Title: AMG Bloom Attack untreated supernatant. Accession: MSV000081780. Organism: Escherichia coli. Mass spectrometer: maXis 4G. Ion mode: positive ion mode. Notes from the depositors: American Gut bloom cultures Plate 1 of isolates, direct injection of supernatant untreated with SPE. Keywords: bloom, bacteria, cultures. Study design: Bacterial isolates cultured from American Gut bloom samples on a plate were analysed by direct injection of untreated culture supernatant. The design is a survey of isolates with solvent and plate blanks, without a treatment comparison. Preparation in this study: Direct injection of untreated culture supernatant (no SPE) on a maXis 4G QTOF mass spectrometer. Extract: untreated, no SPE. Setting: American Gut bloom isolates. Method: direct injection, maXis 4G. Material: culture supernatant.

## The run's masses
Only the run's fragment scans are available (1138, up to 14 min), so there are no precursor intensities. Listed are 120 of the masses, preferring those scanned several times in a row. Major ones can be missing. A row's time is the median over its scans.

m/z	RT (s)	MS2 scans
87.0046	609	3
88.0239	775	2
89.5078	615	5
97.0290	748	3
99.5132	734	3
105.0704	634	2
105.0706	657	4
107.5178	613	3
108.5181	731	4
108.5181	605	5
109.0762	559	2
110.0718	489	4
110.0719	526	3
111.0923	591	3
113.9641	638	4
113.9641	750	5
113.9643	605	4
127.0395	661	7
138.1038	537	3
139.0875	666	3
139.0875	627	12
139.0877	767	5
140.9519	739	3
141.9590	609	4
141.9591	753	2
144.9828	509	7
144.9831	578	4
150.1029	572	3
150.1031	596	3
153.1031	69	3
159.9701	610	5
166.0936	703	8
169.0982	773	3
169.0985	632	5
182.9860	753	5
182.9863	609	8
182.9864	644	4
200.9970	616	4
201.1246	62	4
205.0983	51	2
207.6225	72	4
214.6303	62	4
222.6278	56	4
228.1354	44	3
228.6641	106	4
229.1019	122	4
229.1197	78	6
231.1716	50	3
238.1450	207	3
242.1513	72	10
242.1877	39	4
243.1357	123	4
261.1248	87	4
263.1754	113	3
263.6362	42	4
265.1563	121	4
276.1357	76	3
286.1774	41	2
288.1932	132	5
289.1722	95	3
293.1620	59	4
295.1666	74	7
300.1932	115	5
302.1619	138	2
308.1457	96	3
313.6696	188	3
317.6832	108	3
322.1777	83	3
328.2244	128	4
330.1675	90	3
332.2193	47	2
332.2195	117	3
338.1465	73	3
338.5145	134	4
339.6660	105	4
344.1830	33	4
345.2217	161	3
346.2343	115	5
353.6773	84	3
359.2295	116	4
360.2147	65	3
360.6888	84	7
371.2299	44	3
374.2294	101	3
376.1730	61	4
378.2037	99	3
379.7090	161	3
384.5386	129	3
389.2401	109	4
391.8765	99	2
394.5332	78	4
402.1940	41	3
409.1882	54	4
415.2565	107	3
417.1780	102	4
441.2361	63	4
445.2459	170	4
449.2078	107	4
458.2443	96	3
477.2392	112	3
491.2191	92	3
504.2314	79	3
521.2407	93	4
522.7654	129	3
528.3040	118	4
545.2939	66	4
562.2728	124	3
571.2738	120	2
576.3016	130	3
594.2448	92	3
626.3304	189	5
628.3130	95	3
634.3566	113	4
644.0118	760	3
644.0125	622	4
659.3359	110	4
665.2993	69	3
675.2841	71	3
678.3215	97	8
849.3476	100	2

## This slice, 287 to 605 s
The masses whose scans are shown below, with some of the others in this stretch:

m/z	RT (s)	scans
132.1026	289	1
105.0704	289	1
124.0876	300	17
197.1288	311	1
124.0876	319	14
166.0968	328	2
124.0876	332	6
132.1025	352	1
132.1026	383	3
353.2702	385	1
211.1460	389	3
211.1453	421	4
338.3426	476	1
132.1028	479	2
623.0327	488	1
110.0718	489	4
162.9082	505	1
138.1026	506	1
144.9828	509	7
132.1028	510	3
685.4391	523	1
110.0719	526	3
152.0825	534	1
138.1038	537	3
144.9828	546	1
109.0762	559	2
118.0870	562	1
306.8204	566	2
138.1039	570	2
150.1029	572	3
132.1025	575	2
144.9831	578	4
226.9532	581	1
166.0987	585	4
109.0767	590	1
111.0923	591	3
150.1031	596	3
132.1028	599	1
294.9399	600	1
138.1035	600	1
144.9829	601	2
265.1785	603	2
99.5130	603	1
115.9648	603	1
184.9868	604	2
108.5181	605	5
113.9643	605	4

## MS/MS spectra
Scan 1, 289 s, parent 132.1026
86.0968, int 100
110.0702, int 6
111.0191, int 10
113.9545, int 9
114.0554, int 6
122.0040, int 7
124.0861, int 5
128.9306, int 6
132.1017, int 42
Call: Ion C6H14NO2+, likely [M+H]+ of C6H13NO2; structure open. Likely class: Carboxylic acids and derivatives.
Chance of each structure for C6H13NO2 [M+H]+: Isoleucine, CCC(C)C(N)C(=O)O: 21%; Leucine, CC(C)CC(N)C(=O)O: 6%; other: 73%

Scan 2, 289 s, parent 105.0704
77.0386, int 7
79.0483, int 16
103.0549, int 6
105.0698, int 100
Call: Precursor loses C2H4 to 77.0386. Composition C8H9+; not identified further.

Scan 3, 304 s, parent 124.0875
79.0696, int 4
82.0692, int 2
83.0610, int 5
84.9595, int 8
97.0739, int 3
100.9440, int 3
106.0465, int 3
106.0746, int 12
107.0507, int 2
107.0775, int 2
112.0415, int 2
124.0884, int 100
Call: Best ion formula, uncertain: C6H10N3+.

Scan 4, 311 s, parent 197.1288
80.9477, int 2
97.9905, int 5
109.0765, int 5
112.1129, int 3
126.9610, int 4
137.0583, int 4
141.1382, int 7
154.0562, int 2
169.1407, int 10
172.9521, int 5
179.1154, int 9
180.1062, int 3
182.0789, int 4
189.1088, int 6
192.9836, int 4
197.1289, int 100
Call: Ion C10H17N2O2+, likely [M+H]+ of C10H16N2O2; structure open.

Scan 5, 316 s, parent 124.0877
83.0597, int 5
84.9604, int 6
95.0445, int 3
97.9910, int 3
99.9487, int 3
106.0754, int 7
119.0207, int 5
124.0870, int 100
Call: Composition C6H10N3+; not identified further. A better scan would help confirm this.

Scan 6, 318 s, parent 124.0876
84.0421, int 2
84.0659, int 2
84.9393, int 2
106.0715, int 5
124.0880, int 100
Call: Best ion formula, uncertain: C6H10N3+. A better scan would help confirm this.

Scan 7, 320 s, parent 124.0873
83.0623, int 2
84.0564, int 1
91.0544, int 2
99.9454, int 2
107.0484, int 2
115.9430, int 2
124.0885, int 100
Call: Composition C6H10N3+; not identified further.

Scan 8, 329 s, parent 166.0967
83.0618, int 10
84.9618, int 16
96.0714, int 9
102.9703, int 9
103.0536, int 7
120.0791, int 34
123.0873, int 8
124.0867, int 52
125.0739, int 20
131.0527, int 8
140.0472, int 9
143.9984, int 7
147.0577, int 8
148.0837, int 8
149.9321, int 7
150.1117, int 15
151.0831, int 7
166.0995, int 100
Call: Precursor loses C2H2O to 124.0867. Best ion formula, uncertain: C8H12N3O+. A better scan would help confirm this.

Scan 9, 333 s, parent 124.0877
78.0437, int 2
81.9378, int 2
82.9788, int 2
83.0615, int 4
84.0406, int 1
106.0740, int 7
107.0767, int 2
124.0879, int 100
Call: Composition C6H10N3+; not identified further. A better scan would help confirm this.

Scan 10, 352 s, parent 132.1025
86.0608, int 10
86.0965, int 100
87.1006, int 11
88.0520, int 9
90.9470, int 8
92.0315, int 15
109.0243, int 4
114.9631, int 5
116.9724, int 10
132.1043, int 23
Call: Precursor loses CH2O2 to 86.0965, C2H6O to 86.0608. Ion C6H14NO2+, likely [M+H]+ of C6H13NO2; structure open. A better scan would help confirm this.
Chance of each structure for C6H13NO2 [M+H]+: Leucine, CC(C)CC(N)C(=O)O: 45%; Isoleucine, CCC(C)C(N)C(=O)O: 6%; other: 49%

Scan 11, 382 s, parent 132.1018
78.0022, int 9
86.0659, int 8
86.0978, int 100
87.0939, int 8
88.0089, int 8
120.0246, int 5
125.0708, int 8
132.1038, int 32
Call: Ion C6H14NO2+, likely [M+H]+ of C6H13NO2; structure open.
Chance of each structure for C6H13NO2 [M+H]+: Isoleucine, CCC(C)C(N)C(=O)O: 20%; Leucine, CC(C)CC(N)C(=O)O: 5%; other: 75%

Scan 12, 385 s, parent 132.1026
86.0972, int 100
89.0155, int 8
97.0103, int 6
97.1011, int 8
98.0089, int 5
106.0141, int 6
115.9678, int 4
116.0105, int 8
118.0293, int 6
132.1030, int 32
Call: Precursor loses CH2O2 to 86.0972. Ion C6H14NO2+, likely [M+H]+ of C6H13NO2; structure open. A better scan would help confirm this.
Chance of each structure for C6H13NO2 [M+H]+: Leucine, CC(C)CC(N)C(=O)O: 47%; Isoleucine, CCC(C)C(N)C(=O)O: 6%; other: 47%

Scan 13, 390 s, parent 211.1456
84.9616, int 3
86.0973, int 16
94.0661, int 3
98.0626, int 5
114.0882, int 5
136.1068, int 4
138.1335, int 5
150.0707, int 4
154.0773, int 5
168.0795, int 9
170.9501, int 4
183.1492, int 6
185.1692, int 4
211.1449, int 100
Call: Tentatively Cyclo(proline-leucine), CC(C)CC1NC(=O)C2CCCN2C1=O or a related isomer (C11H18N2O2, [M+H]+).

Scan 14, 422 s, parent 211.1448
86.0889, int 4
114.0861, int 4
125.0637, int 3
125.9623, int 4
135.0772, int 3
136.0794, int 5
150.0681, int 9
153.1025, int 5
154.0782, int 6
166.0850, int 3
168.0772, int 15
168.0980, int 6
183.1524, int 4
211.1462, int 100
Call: Best ion formula, uncertain: C11H19N2O2+. A better scan would help confirm this.

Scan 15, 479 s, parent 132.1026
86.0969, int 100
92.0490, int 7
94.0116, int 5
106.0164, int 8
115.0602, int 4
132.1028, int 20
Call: Ion C6H14NO2+, likely [M+H]+ of C6H13NO2; structure open. Likely class: Carboxylic acids and derivatives.

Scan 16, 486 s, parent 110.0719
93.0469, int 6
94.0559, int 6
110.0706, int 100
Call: Best ion formula, uncertain: C5H8N3+. A better scan would help confirm this.

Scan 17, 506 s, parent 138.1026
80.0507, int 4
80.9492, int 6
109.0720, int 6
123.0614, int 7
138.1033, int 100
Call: Ion C7H12N3+, likely [M+H]+ of C7H11N3; structure open.

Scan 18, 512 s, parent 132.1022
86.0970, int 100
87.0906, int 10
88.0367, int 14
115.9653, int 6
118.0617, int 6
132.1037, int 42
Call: Ion C6H14NO2+, likely [M+H]+ of C6H13NO2; structure open. Likely class: Carboxylic acids and derivatives.

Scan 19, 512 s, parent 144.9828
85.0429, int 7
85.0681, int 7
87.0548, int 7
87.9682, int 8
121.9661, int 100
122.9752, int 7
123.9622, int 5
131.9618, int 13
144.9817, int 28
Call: Reads as inorganic or metal-containing ion.

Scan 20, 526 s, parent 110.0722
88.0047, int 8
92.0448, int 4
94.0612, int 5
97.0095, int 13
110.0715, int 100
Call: Best ion formula, uncertain: C5H8N3+. A better scan would help confirm this.

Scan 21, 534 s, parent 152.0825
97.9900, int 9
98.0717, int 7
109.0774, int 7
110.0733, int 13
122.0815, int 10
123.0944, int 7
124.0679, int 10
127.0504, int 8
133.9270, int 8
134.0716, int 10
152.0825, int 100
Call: Precursor loses H2O to 134.0716, HNCO to 109.0774. Ion C7H10N3O+, likely [M+H]+ of C7H9N3O; structure open.

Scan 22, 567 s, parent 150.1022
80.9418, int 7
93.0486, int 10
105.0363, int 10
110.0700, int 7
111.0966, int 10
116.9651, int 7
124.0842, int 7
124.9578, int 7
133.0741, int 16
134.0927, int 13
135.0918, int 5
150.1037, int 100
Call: Best ion formula, uncertain: C8H12N3+. A better scan would help confirm this.

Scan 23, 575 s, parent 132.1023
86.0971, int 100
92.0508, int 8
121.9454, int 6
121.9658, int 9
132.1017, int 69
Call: Ion C6H14NO2+, likely [M+H]+ of C6H13NO2; structure open. Likely class: Carboxylic acids and derivatives.

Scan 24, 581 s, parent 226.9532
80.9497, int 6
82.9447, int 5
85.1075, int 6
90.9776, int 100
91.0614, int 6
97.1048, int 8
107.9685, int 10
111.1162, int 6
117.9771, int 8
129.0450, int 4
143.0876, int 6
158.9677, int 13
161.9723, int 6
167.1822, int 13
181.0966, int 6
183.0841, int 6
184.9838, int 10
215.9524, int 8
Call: Reads as salt cluster ion. A better scan would help confirm this.

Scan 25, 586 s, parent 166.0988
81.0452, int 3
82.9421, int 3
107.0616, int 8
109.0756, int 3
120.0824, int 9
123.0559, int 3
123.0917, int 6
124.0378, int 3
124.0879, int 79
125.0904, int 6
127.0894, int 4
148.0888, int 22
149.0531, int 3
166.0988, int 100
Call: Precursor loses H2O to 148.0888, C2H2O to 124.0879. Ion C8H12N3O+, likely [M+H]+ of C8H11N3O; structure open. A better scan would help confirm this.
Chance of each structure for C8H11N3O [M+H]+: N-(2,5-dimethylpyrimidin-4-yl)acetamide, CC(=O)Nc1nc(C)ncc1C (in silico): 7%; CC(=O)Nc1cnc(C)nc1C (in silico): 3%; CC(=O)Nc1nc(C)cnc1C (in silico): 3%; other: 87%

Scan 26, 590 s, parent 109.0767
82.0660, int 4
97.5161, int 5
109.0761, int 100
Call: Precursor loses HCN to 82.0660. Best ion formula, uncertain: C6H9N2+. A better scan would help confirm this.

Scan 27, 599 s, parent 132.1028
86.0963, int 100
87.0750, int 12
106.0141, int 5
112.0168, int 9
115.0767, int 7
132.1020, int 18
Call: Ion C6H14NO2+, likely [M+H]+ of C6H13NO2; structure open. Likely class: Carboxylic acids and derivatives.

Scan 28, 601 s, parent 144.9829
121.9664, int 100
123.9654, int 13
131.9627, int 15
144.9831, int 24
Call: Reads as inorganic or metal-containing ion.

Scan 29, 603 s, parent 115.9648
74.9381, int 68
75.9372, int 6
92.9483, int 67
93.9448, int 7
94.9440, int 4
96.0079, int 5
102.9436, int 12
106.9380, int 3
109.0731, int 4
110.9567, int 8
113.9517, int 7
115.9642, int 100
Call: Reads as inorganic or metal-containing ion.

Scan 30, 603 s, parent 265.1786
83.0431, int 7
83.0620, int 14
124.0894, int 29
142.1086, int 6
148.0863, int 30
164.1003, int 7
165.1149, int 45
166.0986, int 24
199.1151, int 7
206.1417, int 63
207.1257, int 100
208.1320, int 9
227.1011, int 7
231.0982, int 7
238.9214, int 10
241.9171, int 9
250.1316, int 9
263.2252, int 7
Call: By mass alone: 142.1086 C5H12N5+. No formula scored well. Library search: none.

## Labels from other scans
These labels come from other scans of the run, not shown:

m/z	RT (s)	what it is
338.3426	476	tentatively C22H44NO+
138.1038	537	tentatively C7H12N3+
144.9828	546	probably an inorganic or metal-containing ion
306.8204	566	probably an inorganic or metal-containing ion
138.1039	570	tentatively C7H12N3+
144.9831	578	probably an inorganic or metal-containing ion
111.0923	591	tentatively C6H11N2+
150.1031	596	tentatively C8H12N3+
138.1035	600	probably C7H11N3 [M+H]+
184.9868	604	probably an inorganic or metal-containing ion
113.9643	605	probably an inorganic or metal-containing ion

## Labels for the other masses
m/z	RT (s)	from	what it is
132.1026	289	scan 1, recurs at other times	probably C6H13NO2 [M+H]+ (perhaps background, or a peak's tail)
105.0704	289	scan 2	probably C8H9+
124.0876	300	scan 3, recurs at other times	tentatively C6H10N3+ (perhaps background, or a peak's tail)
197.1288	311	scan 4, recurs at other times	probably C10H16N2O2 [M+H]+ (perhaps background, or a peak's tail)
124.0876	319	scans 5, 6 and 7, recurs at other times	probably C6H10N3+ (perhaps background, or a peak's tail)
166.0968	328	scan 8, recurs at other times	tentatively C8H12N3O+ (perhaps background, or a peak's tail)
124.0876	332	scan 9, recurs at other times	probably C6H10N3+ (perhaps background, or a peak's tail)
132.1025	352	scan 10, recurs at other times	probably C6H13NO2 [M+H]+ (perhaps background, or a peak's tail)
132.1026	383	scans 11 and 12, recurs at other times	probably C6H13NO2 [M+H]+ (perhaps background, or a peak's tail)
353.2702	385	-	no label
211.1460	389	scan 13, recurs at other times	tentatively Cyclo(proline-leucine) or an isomer, C11H18N2O2 [M+H]+ (perhaps background, or a peak's tail)
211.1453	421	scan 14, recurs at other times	tentatively C11H19N2O2+ (perhaps background, or a peak's tail)
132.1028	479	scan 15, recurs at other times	probably C6H13NO2 [M+H]+ (perhaps background, or a peak's tail)
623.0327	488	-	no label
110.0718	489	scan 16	tentatively C5H8N3+
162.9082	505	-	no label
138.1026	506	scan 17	probably C7H11N3 [M+H]+
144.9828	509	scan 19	probably an inorganic or metal-containing ion
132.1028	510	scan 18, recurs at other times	probably C6H13NO2 [M+H]+ (perhaps background, or a peak's tail)
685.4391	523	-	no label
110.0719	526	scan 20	tentatively C5H8N3+
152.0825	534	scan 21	probably C7H9N3O [M+H]+
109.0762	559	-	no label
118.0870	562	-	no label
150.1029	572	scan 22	tentatively C8H12N3+
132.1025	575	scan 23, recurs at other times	probably C6H13NO2 [M+H]+ (perhaps background, or a peak's tail)
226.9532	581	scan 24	probably a salt cluster ion
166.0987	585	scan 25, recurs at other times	probably C8H11N3O [M+H]+ (perhaps background, or a peak's tail)
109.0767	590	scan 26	tentatively C6H9N2+
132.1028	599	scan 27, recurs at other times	probably C6H13NO2 [M+H]+ (perhaps background, or a peak's tail)
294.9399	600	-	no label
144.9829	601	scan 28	probably an inorganic or metal-containing ion
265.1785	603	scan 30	no label
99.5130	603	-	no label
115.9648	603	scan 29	probably an inorganic or metal-containing ion
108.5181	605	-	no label